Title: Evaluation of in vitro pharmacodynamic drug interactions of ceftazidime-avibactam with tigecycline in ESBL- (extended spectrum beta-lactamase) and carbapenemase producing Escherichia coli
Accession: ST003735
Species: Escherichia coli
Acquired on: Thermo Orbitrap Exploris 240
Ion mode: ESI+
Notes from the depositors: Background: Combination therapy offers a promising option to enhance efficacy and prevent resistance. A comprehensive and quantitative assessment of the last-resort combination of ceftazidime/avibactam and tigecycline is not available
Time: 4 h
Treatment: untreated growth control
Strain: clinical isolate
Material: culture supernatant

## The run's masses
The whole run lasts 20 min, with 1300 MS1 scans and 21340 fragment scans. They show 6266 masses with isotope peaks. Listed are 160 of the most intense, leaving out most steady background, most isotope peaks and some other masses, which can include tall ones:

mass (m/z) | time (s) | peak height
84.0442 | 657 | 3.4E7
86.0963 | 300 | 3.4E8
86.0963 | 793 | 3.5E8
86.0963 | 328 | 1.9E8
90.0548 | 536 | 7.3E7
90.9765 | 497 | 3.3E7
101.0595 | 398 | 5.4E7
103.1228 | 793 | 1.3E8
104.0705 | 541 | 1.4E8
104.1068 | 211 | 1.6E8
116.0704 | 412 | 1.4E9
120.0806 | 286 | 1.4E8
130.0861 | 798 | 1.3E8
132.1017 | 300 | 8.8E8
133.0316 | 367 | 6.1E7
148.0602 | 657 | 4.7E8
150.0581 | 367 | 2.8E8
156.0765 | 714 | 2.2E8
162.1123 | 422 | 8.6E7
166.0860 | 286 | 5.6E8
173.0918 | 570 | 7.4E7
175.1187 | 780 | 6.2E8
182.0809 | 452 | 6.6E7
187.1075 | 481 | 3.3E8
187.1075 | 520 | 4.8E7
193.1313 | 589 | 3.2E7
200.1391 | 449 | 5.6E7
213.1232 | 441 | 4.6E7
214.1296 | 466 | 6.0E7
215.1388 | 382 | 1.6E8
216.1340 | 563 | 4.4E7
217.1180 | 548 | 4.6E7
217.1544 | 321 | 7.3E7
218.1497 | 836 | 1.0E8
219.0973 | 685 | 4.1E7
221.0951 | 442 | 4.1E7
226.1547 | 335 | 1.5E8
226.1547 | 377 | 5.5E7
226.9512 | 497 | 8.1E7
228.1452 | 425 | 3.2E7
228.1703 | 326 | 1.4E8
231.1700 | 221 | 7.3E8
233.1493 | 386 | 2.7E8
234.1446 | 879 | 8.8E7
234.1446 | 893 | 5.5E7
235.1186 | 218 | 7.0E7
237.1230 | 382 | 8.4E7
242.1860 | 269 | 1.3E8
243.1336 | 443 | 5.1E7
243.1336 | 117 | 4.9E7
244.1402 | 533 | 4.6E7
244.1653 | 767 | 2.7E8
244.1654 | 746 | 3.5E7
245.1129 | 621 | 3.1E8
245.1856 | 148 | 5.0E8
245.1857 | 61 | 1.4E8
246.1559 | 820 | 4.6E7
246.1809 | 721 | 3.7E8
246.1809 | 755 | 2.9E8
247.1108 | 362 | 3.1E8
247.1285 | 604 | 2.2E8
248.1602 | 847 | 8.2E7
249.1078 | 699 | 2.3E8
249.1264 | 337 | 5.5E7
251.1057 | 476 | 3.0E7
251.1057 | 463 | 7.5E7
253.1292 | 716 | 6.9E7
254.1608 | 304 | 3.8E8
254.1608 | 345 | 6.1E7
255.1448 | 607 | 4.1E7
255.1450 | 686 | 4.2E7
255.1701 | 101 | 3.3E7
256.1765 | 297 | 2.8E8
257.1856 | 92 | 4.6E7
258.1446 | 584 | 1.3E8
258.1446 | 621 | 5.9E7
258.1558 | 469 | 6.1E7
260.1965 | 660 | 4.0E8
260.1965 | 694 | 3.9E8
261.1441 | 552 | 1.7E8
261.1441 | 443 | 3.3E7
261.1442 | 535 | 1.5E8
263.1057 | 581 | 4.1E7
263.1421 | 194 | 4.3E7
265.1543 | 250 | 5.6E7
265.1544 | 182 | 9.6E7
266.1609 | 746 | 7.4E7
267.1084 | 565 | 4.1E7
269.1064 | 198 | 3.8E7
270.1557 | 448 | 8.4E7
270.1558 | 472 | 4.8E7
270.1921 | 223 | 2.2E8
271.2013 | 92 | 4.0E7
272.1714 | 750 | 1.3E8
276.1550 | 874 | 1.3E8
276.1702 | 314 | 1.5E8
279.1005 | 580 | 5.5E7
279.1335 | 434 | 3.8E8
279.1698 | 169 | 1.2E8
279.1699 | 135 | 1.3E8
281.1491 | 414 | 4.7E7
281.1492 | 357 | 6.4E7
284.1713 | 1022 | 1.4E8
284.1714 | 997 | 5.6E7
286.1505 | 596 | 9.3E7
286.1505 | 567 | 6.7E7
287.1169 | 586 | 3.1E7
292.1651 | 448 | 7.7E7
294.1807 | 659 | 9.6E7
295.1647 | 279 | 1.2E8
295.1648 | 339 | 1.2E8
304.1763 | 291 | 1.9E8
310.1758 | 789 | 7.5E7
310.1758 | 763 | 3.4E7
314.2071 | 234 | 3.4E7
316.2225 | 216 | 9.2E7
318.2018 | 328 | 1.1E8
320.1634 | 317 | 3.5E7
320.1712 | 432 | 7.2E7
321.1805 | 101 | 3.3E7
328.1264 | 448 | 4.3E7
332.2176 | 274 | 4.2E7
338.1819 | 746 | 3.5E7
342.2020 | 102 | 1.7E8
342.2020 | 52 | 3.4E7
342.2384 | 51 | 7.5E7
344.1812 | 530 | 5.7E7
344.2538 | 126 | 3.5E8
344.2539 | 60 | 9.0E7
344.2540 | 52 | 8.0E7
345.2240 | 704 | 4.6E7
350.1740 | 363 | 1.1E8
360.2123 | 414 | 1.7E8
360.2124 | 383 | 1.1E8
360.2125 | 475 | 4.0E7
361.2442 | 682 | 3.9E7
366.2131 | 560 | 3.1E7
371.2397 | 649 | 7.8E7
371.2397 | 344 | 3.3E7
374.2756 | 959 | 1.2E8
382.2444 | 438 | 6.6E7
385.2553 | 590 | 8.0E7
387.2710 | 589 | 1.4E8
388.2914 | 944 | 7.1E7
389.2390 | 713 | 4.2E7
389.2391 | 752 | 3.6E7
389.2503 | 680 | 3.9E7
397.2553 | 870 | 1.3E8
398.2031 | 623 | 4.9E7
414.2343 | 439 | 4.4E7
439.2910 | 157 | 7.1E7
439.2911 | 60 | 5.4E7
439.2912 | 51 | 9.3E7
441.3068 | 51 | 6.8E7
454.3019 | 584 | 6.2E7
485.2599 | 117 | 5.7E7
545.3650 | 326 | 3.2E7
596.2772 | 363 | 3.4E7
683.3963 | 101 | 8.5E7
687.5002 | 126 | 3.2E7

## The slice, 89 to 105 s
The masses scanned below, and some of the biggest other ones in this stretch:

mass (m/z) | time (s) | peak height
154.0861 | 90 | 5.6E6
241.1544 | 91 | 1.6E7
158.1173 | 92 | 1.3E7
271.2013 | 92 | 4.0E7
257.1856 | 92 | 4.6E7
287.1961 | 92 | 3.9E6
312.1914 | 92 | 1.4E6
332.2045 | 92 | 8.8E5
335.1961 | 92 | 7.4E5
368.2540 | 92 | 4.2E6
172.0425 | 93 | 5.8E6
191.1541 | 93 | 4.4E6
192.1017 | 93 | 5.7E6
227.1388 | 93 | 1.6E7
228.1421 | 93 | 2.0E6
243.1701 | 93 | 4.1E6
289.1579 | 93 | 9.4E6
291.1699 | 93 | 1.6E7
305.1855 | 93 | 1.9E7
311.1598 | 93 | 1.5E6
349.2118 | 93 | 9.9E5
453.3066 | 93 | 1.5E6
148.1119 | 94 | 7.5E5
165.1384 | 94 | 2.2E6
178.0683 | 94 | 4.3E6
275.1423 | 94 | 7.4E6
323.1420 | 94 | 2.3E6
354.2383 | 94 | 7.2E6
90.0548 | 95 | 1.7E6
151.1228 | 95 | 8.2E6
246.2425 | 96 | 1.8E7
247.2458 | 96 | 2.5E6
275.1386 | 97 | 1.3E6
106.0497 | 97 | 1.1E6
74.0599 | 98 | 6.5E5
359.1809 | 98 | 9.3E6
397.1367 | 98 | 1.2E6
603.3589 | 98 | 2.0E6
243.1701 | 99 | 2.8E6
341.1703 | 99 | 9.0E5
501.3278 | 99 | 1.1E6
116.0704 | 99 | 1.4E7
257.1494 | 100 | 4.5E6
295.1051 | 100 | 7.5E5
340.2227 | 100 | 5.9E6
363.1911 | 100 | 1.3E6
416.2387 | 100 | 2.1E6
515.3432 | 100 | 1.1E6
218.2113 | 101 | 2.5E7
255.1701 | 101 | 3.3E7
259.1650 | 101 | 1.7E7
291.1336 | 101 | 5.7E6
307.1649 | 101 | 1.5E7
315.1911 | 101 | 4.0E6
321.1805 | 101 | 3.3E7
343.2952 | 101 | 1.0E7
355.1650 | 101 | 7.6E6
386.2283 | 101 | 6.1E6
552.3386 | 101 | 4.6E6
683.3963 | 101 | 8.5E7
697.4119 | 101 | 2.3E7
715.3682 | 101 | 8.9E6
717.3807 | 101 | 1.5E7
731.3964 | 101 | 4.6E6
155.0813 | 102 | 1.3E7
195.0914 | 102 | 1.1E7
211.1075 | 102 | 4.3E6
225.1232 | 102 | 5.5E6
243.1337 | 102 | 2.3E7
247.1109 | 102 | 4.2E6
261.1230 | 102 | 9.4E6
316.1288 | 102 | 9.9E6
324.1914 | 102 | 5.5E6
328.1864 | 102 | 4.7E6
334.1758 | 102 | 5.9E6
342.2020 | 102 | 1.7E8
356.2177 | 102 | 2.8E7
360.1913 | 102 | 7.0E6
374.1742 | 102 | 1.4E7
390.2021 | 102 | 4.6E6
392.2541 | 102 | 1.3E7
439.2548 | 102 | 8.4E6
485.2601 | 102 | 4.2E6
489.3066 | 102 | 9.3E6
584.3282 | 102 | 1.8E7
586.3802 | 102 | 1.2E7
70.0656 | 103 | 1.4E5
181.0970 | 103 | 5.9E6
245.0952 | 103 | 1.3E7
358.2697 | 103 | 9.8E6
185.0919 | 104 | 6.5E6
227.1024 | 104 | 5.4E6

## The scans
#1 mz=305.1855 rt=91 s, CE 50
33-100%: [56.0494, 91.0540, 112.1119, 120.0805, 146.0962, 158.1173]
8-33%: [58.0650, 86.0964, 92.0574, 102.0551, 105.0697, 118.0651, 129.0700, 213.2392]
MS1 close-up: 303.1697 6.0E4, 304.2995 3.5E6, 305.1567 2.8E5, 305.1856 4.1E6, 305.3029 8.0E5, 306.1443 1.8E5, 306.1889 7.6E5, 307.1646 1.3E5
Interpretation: Tentative composition C17H25N2O3+.
Structure candidates, most likely first: Ethylaminobenzylmethylcarbonyl group, CCCCC(C(=O)O)N1CCNC(Cc2ccccc2)C1=O as [M+H]+ 0.22; CC(C)CC(NCCNC(Cc1ccccc1)C(=O)O)C(=O)O as [M+H-H2O]+ (in silico) 0.04; none of these 0.74
Fragment ions: 56.0494 = C3H6N+; 58.0650 = C3H8N+; 86.0964 = C5H12N+; 91.0540 = C7H7+; 102.0551 = C4H8NO2+; 105.0697 = C8H9+; 112.1119 = C7H14N+ (loss of C10H11NO3); 118.0651 = C8H8N+ (loss of C9H17NO3); 120.0805 = C8H10N+ (loss of C9H15NO3); 129.0700 = C10H9+ (loss of C7H16N2O3); 146.0962 = C10H12N+ (loss of C7H13NO3); 158.1173 = C8H16NO2+ (loss of C9H9NO)

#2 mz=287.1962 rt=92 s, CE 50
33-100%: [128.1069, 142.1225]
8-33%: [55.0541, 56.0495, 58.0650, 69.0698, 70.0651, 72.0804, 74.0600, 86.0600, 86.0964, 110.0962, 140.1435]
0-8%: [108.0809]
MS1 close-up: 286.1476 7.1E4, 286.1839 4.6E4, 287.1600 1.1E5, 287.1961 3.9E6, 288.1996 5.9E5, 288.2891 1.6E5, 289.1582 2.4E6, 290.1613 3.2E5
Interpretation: C14H27N2O4+; most likely C14H26N2O4 as [M+H]+. No structure assigned. Class: Carboxylic acids and derivatives.
Fragment ions: 55.0541 = C4H7+; 56.0495 = C3H6N+; 58.0650 = C3H8N+; 69.0698 = C5H9+; 70.0651 = C4H8N+; 72.0804 = C4H10N+; 74.0600 = C3H8NO+; 86.0600 = C4H8NO+; 86.0964 = C5H12N+; 108.0809 = C7H10N+ (loss of C7H17NO4); 110.0962 = C7H12N+ (loss of C7H15NO4); 128.1069 = C7H14NO+ (loss of C7H13NO3); 140.1435 = C9H18N+ (loss of C5H9NO4); 142.1225 = C8H16NO+ (loss of C6H11NO3)

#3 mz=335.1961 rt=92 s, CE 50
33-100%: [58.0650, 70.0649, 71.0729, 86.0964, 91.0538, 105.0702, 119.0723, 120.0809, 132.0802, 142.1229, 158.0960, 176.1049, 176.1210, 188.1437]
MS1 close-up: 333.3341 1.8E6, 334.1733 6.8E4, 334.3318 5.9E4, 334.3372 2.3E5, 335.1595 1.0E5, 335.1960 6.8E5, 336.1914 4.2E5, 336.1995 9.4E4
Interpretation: Tentative composition C18H27N2O4+.
Fragment ions: 58.0650 = C3H8N+; 70.0649 = C4H8N+; 86.0964 = C5H12N+; 91.0538 = C7H7+; 105.0702 = C8H9+; 119.0723 = C8H9N+•; 120.0809 = C8H10N+; 132.0802 = C9H10N+; 142.1229 = C8H16NO+ (loss of C10H11NO3); 158.0960 = C11H12N+ (loss of C7H15NO4); 188.1437 = C13H18N+ (loss of C5H9NO4)

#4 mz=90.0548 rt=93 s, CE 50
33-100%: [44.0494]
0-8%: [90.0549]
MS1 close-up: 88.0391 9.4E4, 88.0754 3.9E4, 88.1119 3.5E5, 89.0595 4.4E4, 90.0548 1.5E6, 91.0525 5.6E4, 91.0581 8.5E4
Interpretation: Tentatively Alanine, CC(N)C(=O)O (C3H7NO2, [M+H]+). Class: Carboxylic acids and derivatives.
Structure candidates for C3H7NO2 [M+H]+, most likely first: Alanine, CC(N)C(=O)O 0.51; Sarcosine, CNCC(=O)O 0.13; none of these 0.36
Fragment ions: 44.0494 = C2H6N+ (loss of CH2O2); 90.0549 = C3H8NO2+ (precursor)

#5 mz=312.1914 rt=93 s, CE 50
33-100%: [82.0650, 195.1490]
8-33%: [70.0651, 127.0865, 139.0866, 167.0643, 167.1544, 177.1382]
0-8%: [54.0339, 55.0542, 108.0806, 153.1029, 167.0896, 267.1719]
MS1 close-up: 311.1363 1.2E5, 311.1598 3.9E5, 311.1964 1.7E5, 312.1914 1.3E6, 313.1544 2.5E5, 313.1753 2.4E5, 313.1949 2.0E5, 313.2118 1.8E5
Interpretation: Tentative composition C15H26N3O4+.
Fragment ions: 54.0339 = C3H4N+; 55.0542 = C4H7+; 70.0651 = C4H8N+; 82.0650 = C5H8N+; 108.0806 = C7H10N+; 127.0865 = C6H11N2O+ (loss of C9H15NO3); 139.0866 = C7H11N2O+ (loss of C8H15NO3); 153.1029 = C8H13N2O+ (loss of C7H13NO3); 167.1544 = C10H19N2+ (loss of C5H7NO4); 177.1382 = C11H17N2+ (loss of C4H9NO4); 195.1490 = C11H19N2O+ (loss of C4H7NO3)

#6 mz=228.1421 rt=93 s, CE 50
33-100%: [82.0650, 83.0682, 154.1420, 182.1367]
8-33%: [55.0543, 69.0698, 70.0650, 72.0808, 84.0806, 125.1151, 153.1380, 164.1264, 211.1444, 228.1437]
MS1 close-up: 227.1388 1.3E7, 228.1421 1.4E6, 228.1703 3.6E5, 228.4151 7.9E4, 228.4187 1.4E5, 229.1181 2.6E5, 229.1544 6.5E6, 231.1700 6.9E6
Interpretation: Composition C11H19N2O3+; not identified further. The selected precursor is its M+1 isotope peak.

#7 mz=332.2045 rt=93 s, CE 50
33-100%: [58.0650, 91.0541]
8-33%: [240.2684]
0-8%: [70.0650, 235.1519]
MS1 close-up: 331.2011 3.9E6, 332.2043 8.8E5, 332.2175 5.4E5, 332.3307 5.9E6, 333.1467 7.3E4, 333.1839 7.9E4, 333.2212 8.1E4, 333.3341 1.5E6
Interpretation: Composition C19H27N2O3+; not identified further. The selected precursor is its M+1 isotope peak. The spectrum may be mixed.

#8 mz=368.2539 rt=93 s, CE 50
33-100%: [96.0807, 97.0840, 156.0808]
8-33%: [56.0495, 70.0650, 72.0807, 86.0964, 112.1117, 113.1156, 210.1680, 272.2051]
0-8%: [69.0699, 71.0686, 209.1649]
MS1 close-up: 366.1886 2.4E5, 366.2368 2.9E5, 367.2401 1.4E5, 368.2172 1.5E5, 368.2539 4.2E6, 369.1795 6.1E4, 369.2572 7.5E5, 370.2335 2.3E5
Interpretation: C19H34N3O4+; most likely C19H33N3O4 as [M+H]+. No structure assigned. Class: Carboxylic acids and derivatives. This scan alone may not settle the call.
Fragment ions: 56.0495 = C3H6N+; 69.0699 = C5H9+; 70.0650 = C4H8N+; 72.0807 = C4H10N+; 86.0964 = C5H12N+; 96.0807 = C6H10N+; 112.1117 = C7H14N+; 156.0808 = C11H10N+; 209.1649 = C12H21N2O+ (loss of C7H13NO3)

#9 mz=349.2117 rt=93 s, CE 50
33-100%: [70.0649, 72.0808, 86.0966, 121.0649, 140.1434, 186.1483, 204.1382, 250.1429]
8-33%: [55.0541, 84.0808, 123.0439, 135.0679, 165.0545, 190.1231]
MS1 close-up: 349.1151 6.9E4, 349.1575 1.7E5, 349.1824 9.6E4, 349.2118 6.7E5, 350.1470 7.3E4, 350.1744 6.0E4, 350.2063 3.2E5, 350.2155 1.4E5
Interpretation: C19H29N2O4+; most likely C19H28N2O4 as [M+H]+. No structure assigned.
Fragment ions: 55.0541 = C4H7+; 70.0649 = C4H8N+; 72.0808 = C4H10N+; 84.0808 = C5H10N+; 86.0966 = C5H12N+; 121.0649 = C8H9O+; 123.0439 = C7H7O2+; 135.0679 = C8H9NO+•; 140.1434 = C9H18N+; 165.0545 = C9H9O3+ (loss of C10H20N2O); 186.1483 = C10H20NO2+ (loss of C9H9NO2); 190.1231 = C12H16NO+ (loss of C7H13NO3); 204.1382 = C13H18NO+ (loss of C6H11NO3); 250.1429 = C14H20NO3+ (loss of C5H9NO)

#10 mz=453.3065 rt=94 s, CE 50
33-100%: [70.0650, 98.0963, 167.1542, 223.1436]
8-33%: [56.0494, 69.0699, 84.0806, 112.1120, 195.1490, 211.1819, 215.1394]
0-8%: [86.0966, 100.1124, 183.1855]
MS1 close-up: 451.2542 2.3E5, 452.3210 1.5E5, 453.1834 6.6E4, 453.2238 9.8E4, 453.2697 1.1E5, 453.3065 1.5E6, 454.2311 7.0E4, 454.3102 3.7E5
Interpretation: Tentative composition C23H41N4O5+.
Fragment ions: 56.0494 = C3H6N+; 69.0699 = C5H9+; 70.0650 = C4H8N+; 84.0806 = C5H10N+; 86.0966 = C5H12N+; 98.0963 = C6H12N+; 100.1124 = C6H14N+; 112.1120 = C7H14N+; 167.1542 = C10H19N2+; 183.1855 = C11H23N2+; 195.1490 = C11H19N2O+; 215.1394 = C10H19N2O3+; 223.1436 = C12H19N2O2+

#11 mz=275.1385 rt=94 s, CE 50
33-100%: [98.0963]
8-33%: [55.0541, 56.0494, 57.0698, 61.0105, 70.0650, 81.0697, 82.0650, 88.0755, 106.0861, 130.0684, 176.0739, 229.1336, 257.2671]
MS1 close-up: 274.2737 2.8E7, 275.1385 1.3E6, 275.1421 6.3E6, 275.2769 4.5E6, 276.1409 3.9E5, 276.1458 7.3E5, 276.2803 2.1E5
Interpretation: C15H19N2O3+; most likely C15H18N2O3 as [M+H]+. No structure assigned. This scan alone may not settle the call. The spectrum may be mixed.
Fragment ions: 55.0541 = C4H7+; 56.0494 = C3H6N+; 57.0698 = C4H9+; 70.0650 = C4H8N+; 81.0697 = C6H9+ (loss of C9H10N2O3); 82.0650 = C5H8N+ (loss of C10H11NO3); 88.0755 = C4H10NO+ (loss of C11H9NO2); 98.0963 = C6H12N+ (loss of C9H7NO3); 106.0861 = C4H12NO2+ (loss of C11H7NO); 229.1336 = C14H17N2O+ (loss of CH2O2)

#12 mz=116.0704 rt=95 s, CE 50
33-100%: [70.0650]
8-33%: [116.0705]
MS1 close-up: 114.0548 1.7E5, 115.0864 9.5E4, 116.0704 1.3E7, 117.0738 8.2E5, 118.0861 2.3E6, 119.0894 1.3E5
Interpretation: C5H10NO2+; most likely C5H9NO2 as [M+H]+. No structure assigned. This scan alone may not settle the call.
Structure candidates for C5H9NO2 [M+H]+, most likely first: Proline, O=C(O)C1CCCN1 0.33; none of these 0.67
Fragment ions: 70.0650 = C4H8N+ (loss of CH2O2); 116.0705 = C5H10NO2+ (precursor)

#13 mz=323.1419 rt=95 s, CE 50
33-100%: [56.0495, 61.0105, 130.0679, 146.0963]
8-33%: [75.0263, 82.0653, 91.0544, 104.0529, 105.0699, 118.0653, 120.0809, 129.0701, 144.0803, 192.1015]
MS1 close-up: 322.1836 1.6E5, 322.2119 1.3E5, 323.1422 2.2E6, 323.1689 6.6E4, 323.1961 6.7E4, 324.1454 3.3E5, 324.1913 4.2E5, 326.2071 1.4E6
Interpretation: C16H23N2O3S+; most likely C16H22N2O3S as [M+H]+. No structure assigned.
Fragment ions: 56.0495 = C3H6N+; 61.0105 = C2H5S+; 75.0263 = C3H7S+; 82.0653 = C5H8N+; 91.0544 = C7H7+; 104.0529 = C4H10NS+; 105.0699 = C8H9+; 118.0653 = C8H8N+; 120.0809 = C8H10N+; 129.0701 = C10H9+ (loss of C6H14N2O3S); 130.0679 = C6H12NS+ (loss of C10H11NO3); 144.0803 = C10H10N+ (loss of C6H13NO3S); 146.0963 = C10H12N+ (loss of C6H11NO3S); 192.1015 = C11H14NO2+ (loss of C5H9NOS)

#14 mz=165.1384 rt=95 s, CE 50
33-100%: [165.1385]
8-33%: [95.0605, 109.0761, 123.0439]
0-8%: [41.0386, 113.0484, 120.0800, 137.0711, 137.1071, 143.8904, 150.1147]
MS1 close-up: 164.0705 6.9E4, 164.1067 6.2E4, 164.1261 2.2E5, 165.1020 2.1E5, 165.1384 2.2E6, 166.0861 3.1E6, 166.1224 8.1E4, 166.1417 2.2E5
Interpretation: Tentative composition C10H17N2+.
Structure candidates for C10H16N2 [M+H]+, most likely first: CCc1nc2n(c1C)CCCC2 0.11; none of these 0.89
Fragment ions: 41.0386 = C3H5+ (loss of C7H12N2); 95.0605 = C5H7N2+ (loss of C5H10); 109.0761 = C6H9N2+ (loss of C4H8); 120.0800 = C8H10N+ (loss of C2H7N); 137.1071 = C8H13N2+ (loss of C2H4); 150.1147 = C9H14N2+•; 165.1385 = C10H17N2+ (precursor)

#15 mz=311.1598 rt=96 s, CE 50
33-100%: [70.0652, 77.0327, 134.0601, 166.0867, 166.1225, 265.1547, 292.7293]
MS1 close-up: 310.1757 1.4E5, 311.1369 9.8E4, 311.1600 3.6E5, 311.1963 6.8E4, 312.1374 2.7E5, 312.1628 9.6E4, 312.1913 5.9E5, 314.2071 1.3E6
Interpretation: Tentative composition C15H23N2O5+.
Fragment ions: 70.0652 = C4H8N+; 134.0601 = C8H8NO+ (loss of C7H15NO4); 166.0867 = C9H12NO2+ (loss of C6H11NO3); 166.1225 = C10H16NO+ (loss of C5H7NO4); 265.1547 = C14H21N2O3+ (loss of CH2O2)

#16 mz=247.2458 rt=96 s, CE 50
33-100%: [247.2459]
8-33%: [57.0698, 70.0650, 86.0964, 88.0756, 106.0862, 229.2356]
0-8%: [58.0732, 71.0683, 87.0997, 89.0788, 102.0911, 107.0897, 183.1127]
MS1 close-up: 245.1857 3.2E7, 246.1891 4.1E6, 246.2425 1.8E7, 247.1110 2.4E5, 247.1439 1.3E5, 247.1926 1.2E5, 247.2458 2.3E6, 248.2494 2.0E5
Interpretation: Composition C14H32NO2+; not identified further. The selected precursor is its M+1 isotope peak.

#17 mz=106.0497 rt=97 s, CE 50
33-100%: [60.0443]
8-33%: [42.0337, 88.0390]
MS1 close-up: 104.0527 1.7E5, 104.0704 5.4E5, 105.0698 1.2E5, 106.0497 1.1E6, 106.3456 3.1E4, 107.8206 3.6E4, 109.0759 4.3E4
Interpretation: [M+H]+ of C3H7NO3; a weak lead is SERINE, NC(CO)C(=O)O or something close to it.
Structure candidates for C3H7NO3 [M+H]+, most likely first: SERINE, NC(CO)C(=O)O 0.42; none of these 0.58
Fragment ions: 42.0337 = C2H4N+ (loss of CH2O2 + H2O); 60.0443 = C2H6NO+ (loss of CH2O2); 88.0390 = C3H6NO2+ (loss of H2O)

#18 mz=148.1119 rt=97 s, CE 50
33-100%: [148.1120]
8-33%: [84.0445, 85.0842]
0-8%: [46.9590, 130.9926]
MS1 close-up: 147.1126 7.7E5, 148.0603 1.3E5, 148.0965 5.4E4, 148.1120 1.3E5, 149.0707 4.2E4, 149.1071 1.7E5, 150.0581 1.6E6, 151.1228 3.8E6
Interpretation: Tentative composition C10H14N+. This ion alone may not settle the call. The spectrum may be mixed.

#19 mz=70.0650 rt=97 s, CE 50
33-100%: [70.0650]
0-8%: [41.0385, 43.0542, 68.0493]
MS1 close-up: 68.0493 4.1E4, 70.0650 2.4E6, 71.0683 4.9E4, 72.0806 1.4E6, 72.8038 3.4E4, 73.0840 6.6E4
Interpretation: Composition C4H8N+; not identified further.
Fragment ions: 41.0385 = C3H5+ (loss of CH3N); 43.0542 = C3H7+ (loss of HCN); 70.0650 = C4H8N+ (precursor)

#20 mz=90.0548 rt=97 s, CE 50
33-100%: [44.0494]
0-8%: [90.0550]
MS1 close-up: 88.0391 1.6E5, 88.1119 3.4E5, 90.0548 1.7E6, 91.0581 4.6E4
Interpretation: Tentatively Alanine, CC(N)C(=O)O (C3H7NO2, [M+H]+). This scan alone may not settle the call.
Structure candidates for C3H7NO2 [M+H]+, most likely first: Alanine, CC(N)C(=O)O 0.53; Sarcosine, CNCC(=O)O 0.13; none of these 0.34
Fragment ions: 44.0494 = C2H6N+ (loss of CH2O2); 90.0550 = C3H8NO2+ (precursor)

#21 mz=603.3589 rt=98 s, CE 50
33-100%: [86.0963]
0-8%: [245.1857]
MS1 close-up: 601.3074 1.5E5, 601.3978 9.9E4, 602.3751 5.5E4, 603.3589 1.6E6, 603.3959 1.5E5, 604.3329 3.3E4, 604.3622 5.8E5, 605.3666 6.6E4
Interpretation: Tentative formulas, best first: C28H51N4O10+, score 0.75. Assuming C28H51N4O10+: fragments: 245.1857 C12H25N2O3+, 86.0963 C5H12N+. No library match.

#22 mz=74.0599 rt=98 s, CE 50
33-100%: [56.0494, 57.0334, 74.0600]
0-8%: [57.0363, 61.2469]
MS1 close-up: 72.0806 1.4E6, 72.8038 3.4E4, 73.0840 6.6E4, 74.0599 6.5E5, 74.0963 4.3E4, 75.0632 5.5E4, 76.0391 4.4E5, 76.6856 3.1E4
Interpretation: Composition C3H8NO+; not identified further.
Structure candidates for C3H7NO [M+H]+, most likely first: 2-aminoprop-2-en-1-ol, C=C(N)CO 0.28; Propanamide, CCC(N)=O 0.13; Aminoacetone, CC(=O)CN 0.10; N-Methylacetamide, CNC(C)=O 0.10; 3-aminoprop-2-en-1-ol, NC=CCO 0.07; none of these 0.32
Fragment ions: 56.0494 = C3H6N+ (loss of H2O); 57.0334 = C3H5O+ (loss of NH3); 74.0600 = C3H8NO+ (precursor)

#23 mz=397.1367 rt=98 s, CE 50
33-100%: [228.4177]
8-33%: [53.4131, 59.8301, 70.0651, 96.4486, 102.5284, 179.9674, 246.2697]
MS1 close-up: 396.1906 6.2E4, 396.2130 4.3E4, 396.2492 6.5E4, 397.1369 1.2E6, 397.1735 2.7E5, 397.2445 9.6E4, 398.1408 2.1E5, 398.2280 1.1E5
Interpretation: Tentative composition C16H26KN2O7+. This ion alone may not settle the call. Much of the strong signal is not assigned to this ion.

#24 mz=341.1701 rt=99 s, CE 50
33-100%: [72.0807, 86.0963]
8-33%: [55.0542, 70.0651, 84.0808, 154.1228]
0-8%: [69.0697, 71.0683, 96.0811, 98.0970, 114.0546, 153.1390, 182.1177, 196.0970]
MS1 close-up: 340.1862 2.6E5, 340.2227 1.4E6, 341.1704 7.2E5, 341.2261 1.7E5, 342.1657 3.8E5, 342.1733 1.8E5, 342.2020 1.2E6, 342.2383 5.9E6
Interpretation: Tentative composition C16H25N2O6+.
Fragment ions: 55.0542 = C4H7+; 69.0697 = C5H9+; 70.0651 = C4H8N+; 72.0807 = C4H10N+; 84.0808 = C5H10N+; 86.0963 = C5H12N+; 96.0811 = C6H10N+; 98.0970 = C6H12N+; 114.0546 = C5H8NO2+; 153.1390 = C9H17N2+ (loss of C7H8O6); 154.1228 = C9H16NO+ (loss of C7H9NO5); 182.1177 = C10H16NO2+ (loss of C6H9NO4); 196.0970 = C10H14NO3+ (loss of C6H11NO3)

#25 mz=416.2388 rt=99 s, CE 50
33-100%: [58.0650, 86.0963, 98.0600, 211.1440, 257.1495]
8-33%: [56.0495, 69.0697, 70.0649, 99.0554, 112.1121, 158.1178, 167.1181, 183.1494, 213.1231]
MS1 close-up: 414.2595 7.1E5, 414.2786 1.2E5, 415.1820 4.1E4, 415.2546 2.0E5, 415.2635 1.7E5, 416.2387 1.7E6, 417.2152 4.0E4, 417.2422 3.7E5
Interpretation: Tentative composition C19H34N3O7+.
Fragment ions: 56.0495 = C3H6N+; 58.0650 = C3H8N+; 69.0697 = C5H9+; 70.0649 = C4H8N+; 86.0963 = C5H12N+; 98.0600 = C5H8NO+; 99.0554 = C4H7N2O+; 112.1121 = C7H14N+; 158.1178 = C8H16NO2+; 167.1181 = C9H15N2O+; 183.1494 = C10H19N2O+; 211.1440 = C11H19N2O2+; 213.1231 = C10H17N2O3+; 257.1495 = C12H21N2O4+ (loss of C7H13NO3)

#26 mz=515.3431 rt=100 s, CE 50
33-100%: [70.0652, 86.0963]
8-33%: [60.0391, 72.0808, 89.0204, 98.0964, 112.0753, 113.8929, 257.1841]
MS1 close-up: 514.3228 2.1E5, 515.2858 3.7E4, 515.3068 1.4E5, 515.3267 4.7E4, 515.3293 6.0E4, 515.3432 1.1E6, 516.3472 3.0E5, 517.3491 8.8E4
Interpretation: Low-mass fragments fit 112.0753 C6H10NO+, 98.0964 C6H12N+, 86.0963 C5H12N+, 72.0808 C4H10N+, 70.0652 C4H8N+. Often a marker: 86.0963 (leucine or isoleucine immonium), 70.0652 (proline immonium); isomers are possible. No confident formula. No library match.

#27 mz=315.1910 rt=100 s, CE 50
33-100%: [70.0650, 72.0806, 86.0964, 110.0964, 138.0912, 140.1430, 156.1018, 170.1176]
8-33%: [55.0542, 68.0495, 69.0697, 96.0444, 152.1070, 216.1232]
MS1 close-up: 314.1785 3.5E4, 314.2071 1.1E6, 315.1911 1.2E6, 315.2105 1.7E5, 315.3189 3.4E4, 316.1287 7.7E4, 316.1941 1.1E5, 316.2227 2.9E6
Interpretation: Tentative composition C15H27N2O5+.
Fragment ions: 55.0542 = C4H7+; 68.0495 = C4H6N+; 69.0697 = C5H9+; 70.0650 = C4H8N+; 72.0806 = C4H10N+; 86.0964 = C5H12N+; 96.0444 = C5H6NO+; 110.0964 = C7H12N+; 138.0912 = C8H12NO+ (loss of C7H15NO4); 140.1430 = C9H18N+ (loss of C6H9NO5); 152.1070 = C9H14NO+ (loss of C6H13NO4); 156.1018 = C8H14NO2+ (loss of C7H13NO3); 170.1176 = C9H16NO2+ (loss of C6H11NO3); 216.1232 = C10H18NO4+ (loss of C5H9NO)

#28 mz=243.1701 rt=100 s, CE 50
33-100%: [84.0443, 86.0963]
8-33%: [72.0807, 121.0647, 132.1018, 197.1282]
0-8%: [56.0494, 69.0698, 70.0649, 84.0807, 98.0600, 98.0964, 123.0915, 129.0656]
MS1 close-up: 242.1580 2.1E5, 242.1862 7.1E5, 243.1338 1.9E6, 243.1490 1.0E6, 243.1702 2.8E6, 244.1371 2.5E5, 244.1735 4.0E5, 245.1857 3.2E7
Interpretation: Tentative composition C12H23N2O3+. The spectrum may be mixed.
Fragment ions: 56.0494 = C3H6N+ (loss of C9H17NO3); 69.0698 = C5H9+ (loss of C7H14N2O3); 70.0649 = C4H8N+ (loss of C8H15NO3); 72.0807 = C4H10N+ (loss of C8H13NO3); 84.0443 = C4H6NO+ (loss of C8H17NO2); 84.0807 = C5H10N+ (loss of C7H13NO3); 86.0963 = C5H12N+ (loss of C7H11NO3); 98.0600 = C5H8NO+ (loss of C7H15NO2); 98.0964 = C6H12N+ (loss of C6H11NO3); 121.0647 = C8H9O+; 123.0915 = C7H11N2+ (loss of C5H12O3); 129.0656 = C5H9N2O2+ (loss of C7H14O); 132.1018 = C6H14NO2+ (loss of C6H9NO); 197.1282 = C10H17N2O2+ (loss of C2H6O)

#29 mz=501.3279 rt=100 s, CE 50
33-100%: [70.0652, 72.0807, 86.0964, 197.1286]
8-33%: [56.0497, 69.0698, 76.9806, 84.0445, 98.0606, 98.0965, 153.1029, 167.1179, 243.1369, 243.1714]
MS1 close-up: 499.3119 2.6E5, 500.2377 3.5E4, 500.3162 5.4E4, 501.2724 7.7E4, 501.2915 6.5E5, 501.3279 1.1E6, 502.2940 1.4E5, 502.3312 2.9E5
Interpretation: Low-mass fragments fit 167.1179 C9H15N2O+, 98.0965 C6H12N+, 86.0964 C5H12N+, 84.0445 C4H6NO+, 72.0807 C4H10N+, 70.0652 C4H8N+, 69.0698 C5H9+, 56.0497 C3H6N+. Often a marker: 86.0964 (leucine or isoleucine immonium), 84.0445 (glutamate or glutamine fragment), 70.0652 (proline immonium); isomers are possible. Tentative formulas, best first: C24H45N4O7+, score 0.15. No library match.

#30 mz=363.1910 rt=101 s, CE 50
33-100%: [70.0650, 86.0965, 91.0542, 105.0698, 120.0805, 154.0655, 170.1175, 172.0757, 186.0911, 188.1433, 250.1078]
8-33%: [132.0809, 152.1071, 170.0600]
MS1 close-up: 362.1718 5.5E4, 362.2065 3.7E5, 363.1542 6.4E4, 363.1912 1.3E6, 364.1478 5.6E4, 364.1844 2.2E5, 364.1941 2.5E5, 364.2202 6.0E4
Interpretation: Tentative composition C19H27N2O5+.
Fragment ions: 70.0650 = C4H8N+; 86.0965 = C5H12N+; 91.0542 = C7H7+; 105.0698 = C8H9+; 120.0805 = C8H10N+; 132.0809 = C9H10N+; 152.1071 = C9H14NO+; 154.0655 = C11H8N+; 170.0600 = C11H8NO+ (loss of C8H19NO4); 170.1175 = C9H16NO2+ (loss of C10H11NO3); 172.0757 = C11H10NO+ (loss of C8H17NO4); 186.0911 = C12H12NO+ (loss of C7H15NO4); 188.1433 = C13H18N+ (loss of C6H9NO5); 250.1078 = C13H16NO4+ (loss of C6H11NO)

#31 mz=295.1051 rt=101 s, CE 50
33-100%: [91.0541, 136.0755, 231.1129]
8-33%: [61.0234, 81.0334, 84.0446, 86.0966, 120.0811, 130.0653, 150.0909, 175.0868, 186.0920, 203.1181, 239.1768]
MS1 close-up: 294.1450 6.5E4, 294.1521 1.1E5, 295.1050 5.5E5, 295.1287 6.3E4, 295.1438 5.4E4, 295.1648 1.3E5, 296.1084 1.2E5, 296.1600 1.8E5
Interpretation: Tentative composition C12H20KN2O4+. This ion alone may not settle the call.
Fragment ions: 81.0334 = C5H5O+; 84.0446 = C4H6NO+; 86.0966 = C5H12N+; 91.0541 = C7H7+; 120.0811 = C8H10N+ (loss of C4H10KNO4); 130.0653 = C9H8N+; 136.0755 = C8H10NO+ (loss of C4H10KNO3); 150.0909 = C9H12NO+ (loss of C3H8KNO3); 175.0868 = C10H11N2O+; 186.0920 = C12H12NO+; 203.1181 = C12H15N2O+

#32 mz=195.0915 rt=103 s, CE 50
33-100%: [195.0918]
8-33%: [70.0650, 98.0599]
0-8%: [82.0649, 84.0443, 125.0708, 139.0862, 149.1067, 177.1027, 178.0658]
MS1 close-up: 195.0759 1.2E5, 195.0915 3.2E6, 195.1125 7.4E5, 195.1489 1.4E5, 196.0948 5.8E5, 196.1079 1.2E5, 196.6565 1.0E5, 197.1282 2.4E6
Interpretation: Tentative composition C13H11N2+.

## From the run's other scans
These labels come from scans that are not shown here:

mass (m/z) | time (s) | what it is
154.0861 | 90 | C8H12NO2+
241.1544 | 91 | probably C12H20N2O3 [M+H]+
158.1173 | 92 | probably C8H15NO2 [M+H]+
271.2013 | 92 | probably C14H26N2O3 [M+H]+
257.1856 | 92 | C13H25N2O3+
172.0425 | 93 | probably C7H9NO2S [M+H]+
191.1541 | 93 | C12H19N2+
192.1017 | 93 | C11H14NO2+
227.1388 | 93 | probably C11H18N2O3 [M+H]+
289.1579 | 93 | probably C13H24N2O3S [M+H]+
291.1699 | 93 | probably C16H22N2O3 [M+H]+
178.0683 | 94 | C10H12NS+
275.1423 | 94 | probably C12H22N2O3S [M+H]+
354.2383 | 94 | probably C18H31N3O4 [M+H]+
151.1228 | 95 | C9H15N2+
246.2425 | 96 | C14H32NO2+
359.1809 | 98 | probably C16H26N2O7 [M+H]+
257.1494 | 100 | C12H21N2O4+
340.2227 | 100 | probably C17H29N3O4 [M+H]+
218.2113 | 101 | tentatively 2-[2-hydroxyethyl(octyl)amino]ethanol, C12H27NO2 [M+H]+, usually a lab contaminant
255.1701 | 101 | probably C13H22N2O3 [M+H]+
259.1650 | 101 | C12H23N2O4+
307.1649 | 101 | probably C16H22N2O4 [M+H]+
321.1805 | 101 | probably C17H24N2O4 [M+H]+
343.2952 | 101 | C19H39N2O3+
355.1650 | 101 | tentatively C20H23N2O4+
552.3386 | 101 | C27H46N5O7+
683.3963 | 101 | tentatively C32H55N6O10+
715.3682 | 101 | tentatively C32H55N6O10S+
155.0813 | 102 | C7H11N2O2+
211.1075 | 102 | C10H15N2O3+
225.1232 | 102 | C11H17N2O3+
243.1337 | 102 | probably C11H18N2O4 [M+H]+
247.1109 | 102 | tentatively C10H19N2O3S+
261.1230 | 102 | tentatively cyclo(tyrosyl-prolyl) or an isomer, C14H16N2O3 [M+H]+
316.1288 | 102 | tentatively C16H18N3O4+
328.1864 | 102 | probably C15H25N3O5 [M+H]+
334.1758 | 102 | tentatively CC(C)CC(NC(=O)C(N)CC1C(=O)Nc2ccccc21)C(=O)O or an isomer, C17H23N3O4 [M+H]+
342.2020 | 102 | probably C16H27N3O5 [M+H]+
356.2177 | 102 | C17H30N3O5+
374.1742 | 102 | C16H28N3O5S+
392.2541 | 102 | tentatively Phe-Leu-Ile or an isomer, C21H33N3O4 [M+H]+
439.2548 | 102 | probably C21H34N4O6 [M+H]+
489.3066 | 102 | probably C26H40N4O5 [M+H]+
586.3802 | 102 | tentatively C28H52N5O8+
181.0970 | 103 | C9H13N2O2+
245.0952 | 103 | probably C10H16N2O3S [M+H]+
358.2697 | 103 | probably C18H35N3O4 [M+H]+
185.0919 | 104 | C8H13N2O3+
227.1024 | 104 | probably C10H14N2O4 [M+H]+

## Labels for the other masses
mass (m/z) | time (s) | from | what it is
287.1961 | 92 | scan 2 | probably C14H26N2O4 [M+H]+
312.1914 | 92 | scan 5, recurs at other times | tentatively C15H26N3O4+ (perhaps background, or a peak's tail)
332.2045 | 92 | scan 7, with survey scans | probably an isotope peak of 331.2012
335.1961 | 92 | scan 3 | tentatively C18H27N2O4+
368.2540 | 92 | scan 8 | probably C19H33N3O4 [M+H]+
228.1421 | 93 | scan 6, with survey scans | probably an isotope peak of 227.1388
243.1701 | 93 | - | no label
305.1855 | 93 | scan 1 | tentatively C17H25N2O3+
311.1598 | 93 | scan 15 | tentatively C15H23N2O5+
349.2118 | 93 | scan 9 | probably C19H28N2O4 [M+H]+
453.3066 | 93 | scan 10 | tentatively C23H41N4O5+
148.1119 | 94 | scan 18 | tentatively C10H14N+ (the spectrum may be mixed)
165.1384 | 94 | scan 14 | tentatively C10H17N2+
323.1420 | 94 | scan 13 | probably C16H22N2O3S [M+H]+
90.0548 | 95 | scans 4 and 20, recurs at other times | tentatively Alanine, C3H7NO2 [M+H]+ (perhaps background, or a peak's tail)
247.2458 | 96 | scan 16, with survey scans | probably an isotope peak of 246.2425
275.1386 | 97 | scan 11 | probably C15H18N2O3 [M+H]+ (the spectrum may be mixed)
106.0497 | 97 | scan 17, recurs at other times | tentatively SERINE or an isomer, C3H7NO3 [M+H]+ (perhaps background, or a peak's tail)
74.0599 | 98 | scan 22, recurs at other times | C3H8NO+ (perhaps background, or a peak's tail)
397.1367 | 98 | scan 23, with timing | probably [M+K]+ of the molecule that gives 359.1809 (C16H26N2O7)
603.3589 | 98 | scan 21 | no label
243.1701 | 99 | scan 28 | tentatively C12H23N2O3+ (the spectrum may be mixed)
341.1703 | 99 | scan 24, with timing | probably [M+H-H2O]+ of the molecule that gives 359.1809 (C16H26N2O7)
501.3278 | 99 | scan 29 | no label
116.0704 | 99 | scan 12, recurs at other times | probably C5H9NO2 [M+H]+ (perhaps background, or a peak's tail)
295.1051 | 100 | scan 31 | tentatively C12H20KN2O4+
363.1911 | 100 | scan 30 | tentatively C19H27N2O5+
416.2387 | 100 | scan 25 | tentatively C19H34N3O7+
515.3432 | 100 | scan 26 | no label
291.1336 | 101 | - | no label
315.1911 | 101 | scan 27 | tentatively C15H27N2O5+
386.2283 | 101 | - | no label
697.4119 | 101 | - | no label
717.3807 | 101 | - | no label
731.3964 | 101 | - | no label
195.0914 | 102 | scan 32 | tentatively C13H11N2+
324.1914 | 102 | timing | probably [M+H-H2O]+ of the molecule that gives 342.2020 (C16H27N3O5)
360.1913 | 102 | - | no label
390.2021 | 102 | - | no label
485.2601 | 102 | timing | probably [2M+H]+ of the molecule that gives 243.1337 (C11H18N2O4)
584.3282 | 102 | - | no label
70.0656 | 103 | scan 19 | C4H8N+

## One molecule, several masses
- At 98 s, 3 masses probably come from one molecule, C16H26N2O7: 359.1809 [M+H]+, 397.1367 [M+K]+ and 341.1703 [M+H-H2O]+.
- At 102 s, 2 masses probably come from one molecule, C16H27N3O5: 342.2020 [M+H]+ and 324.1914 [M+H-H2O]+.
- At 102 s, 2 masses probably come from one molecule, C11H18N2O4: 243.1337 [M+H]+ and 485.2601 [2M+H]+.